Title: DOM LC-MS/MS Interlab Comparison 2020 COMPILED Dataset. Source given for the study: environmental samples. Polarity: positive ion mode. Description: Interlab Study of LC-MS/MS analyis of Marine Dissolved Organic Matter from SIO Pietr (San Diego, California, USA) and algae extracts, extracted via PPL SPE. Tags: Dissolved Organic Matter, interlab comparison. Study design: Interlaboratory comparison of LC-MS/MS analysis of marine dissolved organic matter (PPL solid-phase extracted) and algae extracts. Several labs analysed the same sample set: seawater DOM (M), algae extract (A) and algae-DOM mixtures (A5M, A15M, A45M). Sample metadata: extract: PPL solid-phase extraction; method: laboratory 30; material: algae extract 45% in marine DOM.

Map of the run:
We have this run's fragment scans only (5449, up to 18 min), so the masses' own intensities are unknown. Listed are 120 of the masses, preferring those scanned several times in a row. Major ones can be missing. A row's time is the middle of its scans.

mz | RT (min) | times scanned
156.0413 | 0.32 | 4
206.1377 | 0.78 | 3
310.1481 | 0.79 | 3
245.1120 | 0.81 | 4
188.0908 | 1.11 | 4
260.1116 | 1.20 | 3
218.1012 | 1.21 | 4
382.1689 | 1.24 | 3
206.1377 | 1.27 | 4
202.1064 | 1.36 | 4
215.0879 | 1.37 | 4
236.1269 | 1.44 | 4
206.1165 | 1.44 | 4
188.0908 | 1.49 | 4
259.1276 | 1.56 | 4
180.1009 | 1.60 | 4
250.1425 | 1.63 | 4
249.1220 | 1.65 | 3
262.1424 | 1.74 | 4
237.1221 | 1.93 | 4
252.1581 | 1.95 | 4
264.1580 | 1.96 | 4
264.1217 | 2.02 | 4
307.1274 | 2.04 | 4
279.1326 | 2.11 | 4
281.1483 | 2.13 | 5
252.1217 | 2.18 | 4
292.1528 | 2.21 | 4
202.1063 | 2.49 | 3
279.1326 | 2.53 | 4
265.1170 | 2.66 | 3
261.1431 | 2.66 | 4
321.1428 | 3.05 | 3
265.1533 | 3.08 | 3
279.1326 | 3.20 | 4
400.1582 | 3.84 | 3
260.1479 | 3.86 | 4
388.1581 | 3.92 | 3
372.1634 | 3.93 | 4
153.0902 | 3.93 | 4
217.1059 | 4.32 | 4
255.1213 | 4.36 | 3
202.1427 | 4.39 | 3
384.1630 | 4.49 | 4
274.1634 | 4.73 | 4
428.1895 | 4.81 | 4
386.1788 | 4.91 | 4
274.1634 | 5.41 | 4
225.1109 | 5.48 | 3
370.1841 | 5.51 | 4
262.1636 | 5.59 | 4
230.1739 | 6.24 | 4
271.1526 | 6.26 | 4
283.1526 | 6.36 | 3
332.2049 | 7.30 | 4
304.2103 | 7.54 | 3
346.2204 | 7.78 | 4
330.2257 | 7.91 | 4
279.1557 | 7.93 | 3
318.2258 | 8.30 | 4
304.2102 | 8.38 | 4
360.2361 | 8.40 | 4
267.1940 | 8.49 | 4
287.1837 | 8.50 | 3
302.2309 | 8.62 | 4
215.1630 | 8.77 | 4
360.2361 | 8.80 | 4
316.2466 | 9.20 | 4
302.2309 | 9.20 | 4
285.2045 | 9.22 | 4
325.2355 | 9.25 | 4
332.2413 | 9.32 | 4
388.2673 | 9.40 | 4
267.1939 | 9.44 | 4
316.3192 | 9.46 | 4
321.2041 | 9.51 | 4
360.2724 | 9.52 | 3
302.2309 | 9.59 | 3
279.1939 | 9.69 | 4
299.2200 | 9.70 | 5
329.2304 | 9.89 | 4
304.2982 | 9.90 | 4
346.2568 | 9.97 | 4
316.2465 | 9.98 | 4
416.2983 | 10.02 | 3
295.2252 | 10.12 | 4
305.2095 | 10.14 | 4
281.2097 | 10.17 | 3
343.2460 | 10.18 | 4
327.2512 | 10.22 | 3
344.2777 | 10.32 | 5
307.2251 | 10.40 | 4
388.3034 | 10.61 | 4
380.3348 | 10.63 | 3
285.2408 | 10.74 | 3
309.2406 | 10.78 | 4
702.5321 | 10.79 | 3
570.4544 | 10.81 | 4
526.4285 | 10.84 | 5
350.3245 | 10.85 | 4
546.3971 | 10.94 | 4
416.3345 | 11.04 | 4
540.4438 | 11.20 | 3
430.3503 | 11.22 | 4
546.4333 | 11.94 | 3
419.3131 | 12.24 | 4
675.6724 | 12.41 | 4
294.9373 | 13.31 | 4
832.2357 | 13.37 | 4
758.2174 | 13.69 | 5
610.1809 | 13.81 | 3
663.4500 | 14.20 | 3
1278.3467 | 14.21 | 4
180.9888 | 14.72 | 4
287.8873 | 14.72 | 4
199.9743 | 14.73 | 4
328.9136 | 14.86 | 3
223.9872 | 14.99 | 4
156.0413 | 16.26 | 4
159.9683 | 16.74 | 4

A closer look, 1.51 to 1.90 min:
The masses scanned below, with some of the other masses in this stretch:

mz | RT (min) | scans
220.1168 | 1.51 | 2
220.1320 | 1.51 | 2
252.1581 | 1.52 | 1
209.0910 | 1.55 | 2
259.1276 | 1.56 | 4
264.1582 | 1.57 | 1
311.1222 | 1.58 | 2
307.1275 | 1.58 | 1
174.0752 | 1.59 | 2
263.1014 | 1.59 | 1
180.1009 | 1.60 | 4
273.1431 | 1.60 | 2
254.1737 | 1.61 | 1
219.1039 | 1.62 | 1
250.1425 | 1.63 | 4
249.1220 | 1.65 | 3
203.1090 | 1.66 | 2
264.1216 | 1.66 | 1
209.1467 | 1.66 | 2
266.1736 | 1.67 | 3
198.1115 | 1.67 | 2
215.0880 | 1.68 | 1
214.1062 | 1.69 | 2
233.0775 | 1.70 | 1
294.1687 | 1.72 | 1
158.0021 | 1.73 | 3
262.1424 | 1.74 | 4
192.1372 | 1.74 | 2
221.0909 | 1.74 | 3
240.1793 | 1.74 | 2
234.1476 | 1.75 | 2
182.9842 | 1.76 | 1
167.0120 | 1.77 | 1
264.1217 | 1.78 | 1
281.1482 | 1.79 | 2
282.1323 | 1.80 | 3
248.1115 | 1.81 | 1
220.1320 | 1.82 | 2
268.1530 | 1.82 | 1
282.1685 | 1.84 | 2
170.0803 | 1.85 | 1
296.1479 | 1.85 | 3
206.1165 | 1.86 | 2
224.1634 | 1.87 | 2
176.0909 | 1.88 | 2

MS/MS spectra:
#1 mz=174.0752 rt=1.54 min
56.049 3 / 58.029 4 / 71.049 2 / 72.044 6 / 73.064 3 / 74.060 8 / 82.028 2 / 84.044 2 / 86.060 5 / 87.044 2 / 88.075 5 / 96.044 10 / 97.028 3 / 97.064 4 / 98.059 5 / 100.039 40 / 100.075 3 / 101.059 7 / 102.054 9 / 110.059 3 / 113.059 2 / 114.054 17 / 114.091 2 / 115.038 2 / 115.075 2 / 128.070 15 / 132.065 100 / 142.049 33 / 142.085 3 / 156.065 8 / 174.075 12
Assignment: Likely formula C7H11NO4 ([M+H]+, ion C7H12NO4+).
Annotated peaks:
  72.044: C3H6NO+
  74.060: C3H8NO+
  86.060: C4H8NO+ (C3H4O3 lost)
  88.075: C4H10NO+ (C3H2O3 lost)
  96.044: C5H6NO+ (C2H6O3 lost)
  98.059: C5H8NO+ (C2H4O3 lost)
  100.039: C4H6NO2+ (C3H6O2 lost)
  101.059: C5H9O2+ (C2H3NO2 lost)
  102.054: C4H8NO2+ (C3H4O2 lost)
  114.054: C5H8NO2+ (C2H4O2 lost)
  128.070: C6H10NO2+ (CH2O2 lost)
  132.065: C5H10NO3+ (C2H2O lost)
  142.049: C6H8NO3+ (CH4O lost)
  156.065: C7H10NO3+ (H2O lost)
  174.075: C7H12NO4+ precursor

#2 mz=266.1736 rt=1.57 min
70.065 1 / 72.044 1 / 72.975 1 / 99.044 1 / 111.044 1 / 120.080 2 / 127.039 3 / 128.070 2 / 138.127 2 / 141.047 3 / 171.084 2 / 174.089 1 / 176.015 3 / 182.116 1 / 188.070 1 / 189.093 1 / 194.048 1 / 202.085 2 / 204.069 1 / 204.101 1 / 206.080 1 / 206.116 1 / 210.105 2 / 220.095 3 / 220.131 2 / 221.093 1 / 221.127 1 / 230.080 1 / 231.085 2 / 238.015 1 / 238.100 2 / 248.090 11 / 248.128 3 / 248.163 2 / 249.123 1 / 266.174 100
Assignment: Best ion formula, uncertain: C15H24NO3+.

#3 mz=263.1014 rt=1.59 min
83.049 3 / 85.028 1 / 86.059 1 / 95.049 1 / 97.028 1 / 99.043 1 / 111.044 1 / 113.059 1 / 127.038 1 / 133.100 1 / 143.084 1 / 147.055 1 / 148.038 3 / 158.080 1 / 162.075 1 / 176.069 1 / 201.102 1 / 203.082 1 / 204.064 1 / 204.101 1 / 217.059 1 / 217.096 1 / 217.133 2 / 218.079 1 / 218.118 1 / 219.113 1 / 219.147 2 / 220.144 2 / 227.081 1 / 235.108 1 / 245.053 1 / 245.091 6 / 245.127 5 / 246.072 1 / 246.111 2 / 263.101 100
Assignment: Best ion formula, uncertain: C13H15N2O4+. May be an in-source fragment.
Annotated peaks:
  83.049: C5H7O+
  85.028: C4H5O2+
  86.059: C4H8NO+
  95.049: C6H7O+
  97.028: C5H5O2+
  99.043: C5H7O2+
  111.044: C6H7O2+
  113.059: C6H9O2+
  127.038: C6H7O3+
  133.100: C10H13+
  143.084: C11H11+
  147.055: C8H7N2O+
  148.038: C8H6NO2+
  158.080: C7H12NO3+
  176.069: C10H10NO2+ (C3H5NO2 lost)
  201.102: C12H13N2O+ (CH2O3 lost)
  204.064: C11H10NO3+ (C2H5NO lost)
  204.101: C12H14NO2+ (CHNO2 lost)
  217.059: C11H9N2O3+ (C2H6O lost)
  217.096: C12H13N2O2+ (CH2O2 lost)
  218.079: C12H12NO3+ (CH3NO lost)
  245.091: C13H13N2O3+ (H2O lost)
  263.101: C13H15N2O4+ precursor

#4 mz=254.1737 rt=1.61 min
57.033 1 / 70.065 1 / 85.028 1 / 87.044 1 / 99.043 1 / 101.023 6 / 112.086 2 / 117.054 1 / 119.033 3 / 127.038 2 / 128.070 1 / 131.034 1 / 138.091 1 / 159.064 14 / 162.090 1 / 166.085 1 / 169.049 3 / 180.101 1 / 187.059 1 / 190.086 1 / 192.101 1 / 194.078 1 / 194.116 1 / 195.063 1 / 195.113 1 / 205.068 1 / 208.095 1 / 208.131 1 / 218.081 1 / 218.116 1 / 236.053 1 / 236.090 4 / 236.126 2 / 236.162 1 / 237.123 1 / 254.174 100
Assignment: Best ion formula, uncertain: C14H24NO3+.

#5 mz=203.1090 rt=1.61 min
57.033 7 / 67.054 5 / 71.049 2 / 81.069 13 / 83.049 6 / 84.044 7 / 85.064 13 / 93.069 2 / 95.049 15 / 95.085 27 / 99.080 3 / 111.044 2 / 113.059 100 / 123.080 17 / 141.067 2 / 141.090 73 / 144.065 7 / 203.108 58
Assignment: Likely formula C10H19O2S ([M]+, ion C10H19O2S+).
Annotated peaks:
  57.033: C3H5O+
  67.054: C5H7+
  81.069: C6H9+
  83.049: C5H7O+
  85.064: C5H9O+
  95.049: C6H7O+
  95.085: C7H11+
  113.059: C6H9O2+ (C4H10S lost)
  123.080: C8H11O+
  141.090: C8H13O2+ (C2H6S lost)
  203.108: C10H19O2S+ precursor

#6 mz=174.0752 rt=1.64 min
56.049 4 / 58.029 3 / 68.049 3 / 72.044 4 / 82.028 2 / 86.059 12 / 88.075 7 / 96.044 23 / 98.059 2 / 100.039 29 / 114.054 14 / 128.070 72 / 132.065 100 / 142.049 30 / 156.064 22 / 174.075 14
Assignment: Likely formula C7H11NO4 ([M+H]+, ion C7H12NO4+).
Annotated peaks:
  56.049: C3H6N+
  86.059: C4H8NO+ (C3H4O3 lost)
  88.075: C4H10NO+ (C3H2O3 lost)
  96.044: C5H6NO+ (C2H6O3 lost)
  100.039: C4H6NO2+ (C3H6O2 lost)
  114.054: C5H8NO2+ (C2H4O2 lost)
  128.070: C6H10NO2+ (CH2O2 lost)
  132.065: C5H10NO3+ (C2H2O lost)
  142.049: C6H8NO3+ (CH4O lost)
  156.064: C7H10NO3+ (H2O lost)
  174.075: C7H12NO4+ precursor

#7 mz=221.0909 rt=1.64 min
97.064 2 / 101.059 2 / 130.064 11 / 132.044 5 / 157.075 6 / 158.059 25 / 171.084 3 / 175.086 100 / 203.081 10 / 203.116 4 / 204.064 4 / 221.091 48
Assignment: Likely formula C11H12N2O3 ([M+H]+, ion C11H13N2O3+).
Annotated peaks:
  130.064: C9H8N+ (C2H5NO3 lost)
  132.044: C8H6NO+ (C3H7NO2 lost)
  157.075: C10H9N2+ (CH2O2 + H2O lost)
  158.059: C10H8NO+ (CH5NO2 lost)
  175.086: C10H11N2O+ (CH2O2 lost)
  203.081: C11H11N2O2+ (H2O lost)
  221.091: C11H13N2O3+ precursor
Ranked candidates for C11H12N2O3 [M+H]+:
  0.51 Oxindolylalanine, NC(CC1C(=O)Nc2ccccc21)C(=O)O
  0.04 O=C(O)C1CC2c3ccccc3NOC2N1
  0.04 2-(3-amino-2-oxo-3,4-dihydro-1H-quinolin-4-yl)acetic acid, NC1C(=O)Nc2ccccc2C1CC(=O)O
  0.03 O=C(O)C1CC2(O)c3ccccc3NC2N1
  0.38 other

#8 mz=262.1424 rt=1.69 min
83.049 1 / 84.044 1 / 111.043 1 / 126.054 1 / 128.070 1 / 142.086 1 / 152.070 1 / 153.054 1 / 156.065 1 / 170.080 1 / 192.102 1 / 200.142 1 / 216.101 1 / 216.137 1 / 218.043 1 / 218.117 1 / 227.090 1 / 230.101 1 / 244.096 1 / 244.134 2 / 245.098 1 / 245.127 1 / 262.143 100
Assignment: Best ion formula, uncertain: C15H20NO3+.
Annotated peaks:
  83.049: C5H7O+
  84.044: C4H6NO+
  111.043: C6H7O2+
  126.054: C6H8NO2+
  128.070: C6H10NO2+
  142.086: C7H12NO2+
  152.070: C8H10NO2+
  153.054: C8H9O3+
  156.065: C7H10NO3+
  170.080: C8H12NO3+ (C7H8 lost)
  192.102: C11H14NO2+ (C4H6O lost)
  200.142: C14H18N+ (CH2O3 lost)
  216.101: C13H14NO2+ (C2H6O lost)
  216.137: C14H18NO+ (CH2O2 lost)
  218.117: C13H16NO2+ (C2H4O lost)
  262.143: C15H20NO3+ precursor
Ranked candidates for C15H19NO3 [M+H]+:
  0.10 CCN(CC)c1ccc2c(C)c(CO)c(=O)oc2c1
  0.06 CC(C)=CC(=O)CC1=CC(=O)C2(C)C3OC3C(C)N12
  0.84 other

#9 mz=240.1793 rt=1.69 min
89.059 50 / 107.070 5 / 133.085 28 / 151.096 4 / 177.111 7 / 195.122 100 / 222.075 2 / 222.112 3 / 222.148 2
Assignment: [M+NH4]+ of C10H22O5, probably 3,6,9,12-Tetraoxatetradecan-1-ol, CCOCCOCCOCCOCCO.
Annotated peaks:
  89.059: C4H9O2+
  107.070: C4H11O3+ (*OCCOCCO)
  151.096: C6H15O4+ (*OCCOCCOCCO)
  177.111: C8H17O4+
  195.122: C8H19O5+ (C2H7N lost)
Ranked candidates for C10H22O5 [M+NH4]+:
  0.73 3,6,9,12-Tetraoxatetradecan-1-ol, CCOCCOCCOCCOCCO
  0.27 other

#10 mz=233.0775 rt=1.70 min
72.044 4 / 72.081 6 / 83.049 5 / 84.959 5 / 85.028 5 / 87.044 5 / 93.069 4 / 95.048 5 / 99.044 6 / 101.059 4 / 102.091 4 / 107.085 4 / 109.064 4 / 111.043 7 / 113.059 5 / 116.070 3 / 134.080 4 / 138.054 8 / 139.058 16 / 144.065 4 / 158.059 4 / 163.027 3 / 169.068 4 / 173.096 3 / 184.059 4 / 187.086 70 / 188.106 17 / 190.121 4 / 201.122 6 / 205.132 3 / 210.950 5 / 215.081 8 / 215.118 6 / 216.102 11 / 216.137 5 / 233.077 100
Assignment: Best ion formula, uncertain: C6H18O7P+. Another ion of the same compound would help confirm this.

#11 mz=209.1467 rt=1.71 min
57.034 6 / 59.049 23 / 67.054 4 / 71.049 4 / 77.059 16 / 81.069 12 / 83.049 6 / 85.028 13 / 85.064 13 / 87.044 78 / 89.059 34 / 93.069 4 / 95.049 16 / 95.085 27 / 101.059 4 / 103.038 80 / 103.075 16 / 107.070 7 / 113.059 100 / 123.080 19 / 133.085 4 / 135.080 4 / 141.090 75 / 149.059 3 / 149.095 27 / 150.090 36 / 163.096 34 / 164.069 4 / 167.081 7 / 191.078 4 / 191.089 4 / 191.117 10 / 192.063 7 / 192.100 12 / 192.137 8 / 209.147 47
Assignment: Not annotated.

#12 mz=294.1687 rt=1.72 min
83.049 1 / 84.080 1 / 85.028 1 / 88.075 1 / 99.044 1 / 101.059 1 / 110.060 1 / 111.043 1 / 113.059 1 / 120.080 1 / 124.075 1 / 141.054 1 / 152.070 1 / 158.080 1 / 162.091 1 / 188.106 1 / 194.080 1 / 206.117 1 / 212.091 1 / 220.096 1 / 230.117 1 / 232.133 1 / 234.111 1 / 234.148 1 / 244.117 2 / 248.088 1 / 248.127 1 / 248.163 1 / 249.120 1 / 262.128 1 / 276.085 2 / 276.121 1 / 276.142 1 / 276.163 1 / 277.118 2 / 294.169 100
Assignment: The ion is C16H24NO4+. This scan alone may not settle the call.
Annotated peaks:
  83.049: C5H7O+
  84.080: C5H10N+
  85.028: C4H5O2+
  88.075: C4H10NO+
  99.044: C5H7O2+
  101.059: C5H9O2+
  110.060: C6H8NO+
  111.043: C6H7O2+
  113.059: C6H9O2+
  120.080: C8H10N+
  124.075: C7H10NO+
  141.054: C7H9O3+
  152.070: C8H10NO2+
  158.080: C7H12NO3+
  162.091: C10H12NO+
  188.106: C12H14NO+
  194.080: C10H12NO3+
  206.117: C12H16NO2+ (C4H8O2 lost)
  212.091: C10H14NO4+ (C6H10 lost)
  220.096: C12H14NO3+ (C4H10O lost)
  234.111: C13H16NO3+ (C3H8O lost)
  234.148: C14H20NO2+ (C2H4O2 lost)
  248.127: C14H18NO3+ (C2H6O lost)
  248.163: C15H22NO2+ (CH2O2 lost)
  294.169: C16H24NO4+ precursor

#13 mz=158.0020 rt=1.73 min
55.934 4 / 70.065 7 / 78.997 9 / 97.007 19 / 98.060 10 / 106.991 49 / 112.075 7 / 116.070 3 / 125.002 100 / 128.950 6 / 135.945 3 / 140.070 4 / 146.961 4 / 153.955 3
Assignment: No annotation.

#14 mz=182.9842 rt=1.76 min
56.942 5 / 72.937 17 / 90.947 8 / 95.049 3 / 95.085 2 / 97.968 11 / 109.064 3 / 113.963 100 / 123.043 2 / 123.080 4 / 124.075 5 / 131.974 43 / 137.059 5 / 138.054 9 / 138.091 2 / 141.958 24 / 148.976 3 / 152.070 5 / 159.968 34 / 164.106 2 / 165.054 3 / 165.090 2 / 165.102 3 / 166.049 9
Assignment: Reads as inorganic or metal-containing ion.

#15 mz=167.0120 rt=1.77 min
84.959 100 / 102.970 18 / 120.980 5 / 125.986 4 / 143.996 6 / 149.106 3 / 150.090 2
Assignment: Reads as inorganic or metal-containing ion.

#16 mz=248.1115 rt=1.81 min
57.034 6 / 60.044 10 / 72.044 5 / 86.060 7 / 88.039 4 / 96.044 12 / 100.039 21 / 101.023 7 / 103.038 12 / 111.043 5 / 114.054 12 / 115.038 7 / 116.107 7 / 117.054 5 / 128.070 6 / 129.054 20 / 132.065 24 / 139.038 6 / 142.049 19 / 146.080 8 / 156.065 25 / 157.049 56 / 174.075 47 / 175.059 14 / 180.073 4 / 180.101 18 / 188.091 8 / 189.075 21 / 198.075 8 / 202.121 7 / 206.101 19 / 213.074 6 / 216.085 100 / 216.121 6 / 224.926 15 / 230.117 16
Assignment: Likely formula C10H17NO6 ([M+H]+, ion C10H18NO6+). Likely class: Carboxylic acids and derivatives.
Annotated peaks:
  57.034: C3H5O+
  60.044: C2H6NO+
  72.044: C3H6NO+
  86.060: C4H8NO+
  88.039: C3H6NO2+
  96.044: C5H6NO+
  100.039: C4H6NO2+
  101.023: C4H5O3+
  103.038: C4H7O3+
  111.043: C6H7O2+
  114.054: C5H8NO2+
  115.038: C5H7O3+
  116.107: C6H14NO+
  117.054: C5H9O3+
  128.070: C6H10NO2+
  129.054: C6H9O3+
  132.065: C5H10NO3+
  139.038: C7H7O3+
  142.049: C6H8NO3+
  146.080: C6H12NO3+
  156.065: C7H10NO3+ (C3H8O3 lost)
  157.049: C7H9O4+ (C3H9NO2 lost)
  174.075: C7H12NO4+ (C3H6O2 lost)
  175.059: C7H11O5+ (C3H7NO lost)
  188.091: C8H14NO4+ (C2H4O2 lost)
  189.075: C8H13O5+ (C2H5NO lost)
  198.075: C9H12NO4+
  206.101: C8H16NO5+ (C2H2O lost)
  213.074: C10H13O5+ (H2O + NH3 lost)
  216.085: C9H14NO5+ (CH4O lost)

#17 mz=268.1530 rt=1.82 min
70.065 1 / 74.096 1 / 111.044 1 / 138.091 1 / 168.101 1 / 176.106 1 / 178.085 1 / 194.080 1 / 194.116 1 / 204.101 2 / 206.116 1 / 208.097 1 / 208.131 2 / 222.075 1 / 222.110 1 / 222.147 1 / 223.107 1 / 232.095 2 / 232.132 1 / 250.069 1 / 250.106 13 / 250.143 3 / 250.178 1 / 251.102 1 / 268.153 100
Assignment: The ion is C14H22NO4+.

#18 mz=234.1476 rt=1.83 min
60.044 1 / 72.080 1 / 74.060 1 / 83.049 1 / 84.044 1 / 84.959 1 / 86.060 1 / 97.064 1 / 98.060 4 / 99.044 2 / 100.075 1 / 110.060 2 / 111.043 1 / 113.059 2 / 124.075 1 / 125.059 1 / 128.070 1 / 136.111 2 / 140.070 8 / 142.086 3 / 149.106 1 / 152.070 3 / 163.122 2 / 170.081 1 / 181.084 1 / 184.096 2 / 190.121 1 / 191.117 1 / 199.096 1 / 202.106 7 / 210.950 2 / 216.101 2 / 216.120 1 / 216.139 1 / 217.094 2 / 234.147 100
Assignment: The ion is C14H20NO2+.
Annotated peaks:
  60.044: C2H6NO+
  72.080: C4H10N+
  74.060: C3H8NO+
  83.049: C5H7O+
  84.044: C4H6NO+
  86.060: C4H8NO+
  97.064: C6H9O+
  98.060: C5H8NO+
  99.044: C5H7O2+
  100.075: C5H10NO+
  110.060: C6H8NO+
  111.043: C6H7O2+
  113.059: C6H9O2+
  124.075: C7H10NO+
  125.059: C7H9O2+
  128.070: C6H10NO2+
  136.111: C9H14N+ (C5H6O2 lost)
  140.070: C7H10NO2+ (C7H10 lost)
  142.086: C7H12NO2+ (C7H8 lost)
  152.070: C8H10NO2+ (C6H10 lost)
  190.121: C12H16NO+ (C2H4O lost)
  234.147: C14H20NO2+ precursor

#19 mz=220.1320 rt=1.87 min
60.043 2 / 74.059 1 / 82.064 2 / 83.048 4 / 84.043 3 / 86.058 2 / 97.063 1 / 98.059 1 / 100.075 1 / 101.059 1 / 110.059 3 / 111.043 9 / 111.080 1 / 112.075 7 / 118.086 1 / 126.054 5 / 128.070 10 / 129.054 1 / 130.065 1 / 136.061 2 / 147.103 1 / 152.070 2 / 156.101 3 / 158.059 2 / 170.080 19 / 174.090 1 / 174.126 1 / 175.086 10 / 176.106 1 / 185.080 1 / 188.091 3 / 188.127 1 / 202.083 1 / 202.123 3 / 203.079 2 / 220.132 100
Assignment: The ion is C13H18NO2+. This scan alone may not settle the call.

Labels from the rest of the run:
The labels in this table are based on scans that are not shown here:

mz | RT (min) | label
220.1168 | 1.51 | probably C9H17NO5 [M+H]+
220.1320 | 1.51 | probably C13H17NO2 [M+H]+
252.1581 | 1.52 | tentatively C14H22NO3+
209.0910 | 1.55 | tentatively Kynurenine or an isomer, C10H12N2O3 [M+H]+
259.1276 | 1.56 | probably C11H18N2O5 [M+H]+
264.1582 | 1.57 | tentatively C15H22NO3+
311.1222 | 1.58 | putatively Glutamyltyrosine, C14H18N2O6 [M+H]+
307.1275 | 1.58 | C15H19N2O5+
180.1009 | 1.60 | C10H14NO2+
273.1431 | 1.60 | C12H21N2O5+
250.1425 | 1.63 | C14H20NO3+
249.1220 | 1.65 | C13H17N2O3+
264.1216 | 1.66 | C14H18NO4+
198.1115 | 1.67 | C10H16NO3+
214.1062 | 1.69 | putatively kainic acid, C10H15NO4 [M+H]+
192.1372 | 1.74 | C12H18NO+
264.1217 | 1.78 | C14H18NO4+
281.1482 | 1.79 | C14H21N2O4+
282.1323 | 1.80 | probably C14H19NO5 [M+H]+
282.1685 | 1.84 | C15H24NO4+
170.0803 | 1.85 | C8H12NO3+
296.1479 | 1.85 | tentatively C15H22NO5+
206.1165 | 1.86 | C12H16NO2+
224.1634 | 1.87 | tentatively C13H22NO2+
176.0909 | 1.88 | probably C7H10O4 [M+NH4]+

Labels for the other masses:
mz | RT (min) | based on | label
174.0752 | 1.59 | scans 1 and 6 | probably C7H11NO4 [M+H]+
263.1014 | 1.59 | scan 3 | tentatively C13H15N2O4+
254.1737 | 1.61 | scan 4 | tentatively C14H24NO3+
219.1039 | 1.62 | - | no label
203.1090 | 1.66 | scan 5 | probably C10H19O2S [M]+
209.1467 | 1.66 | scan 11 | no label
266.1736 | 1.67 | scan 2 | tentatively C15H24NO3+
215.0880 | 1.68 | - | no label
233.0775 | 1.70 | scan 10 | tentatively C6H18O7P+
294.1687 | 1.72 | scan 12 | probably C16H24NO4+
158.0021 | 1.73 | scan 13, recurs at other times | no label (perhaps background, or a peak's tail)
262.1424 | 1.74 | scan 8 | tentatively C15H20NO3+
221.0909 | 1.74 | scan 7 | probably C11H12N2O3 [M+H]+
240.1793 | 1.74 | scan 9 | likely 3,6,9,12-Tetraoxatetradecan-1-ol, C10H22O5 [M+NH4]+, usually a lab contaminant
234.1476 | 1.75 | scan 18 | C14H20NO2+
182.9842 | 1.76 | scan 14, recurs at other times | probably an inorganic or metal-containing ion (perhaps background, or a peak's tail)
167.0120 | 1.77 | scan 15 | probably an inorganic or metal-containing ion
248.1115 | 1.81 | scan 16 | probably C10H17NO6 [M+H]+
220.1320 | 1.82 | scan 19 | probably C13H18NO2+
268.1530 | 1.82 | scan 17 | probably C14H22NO4+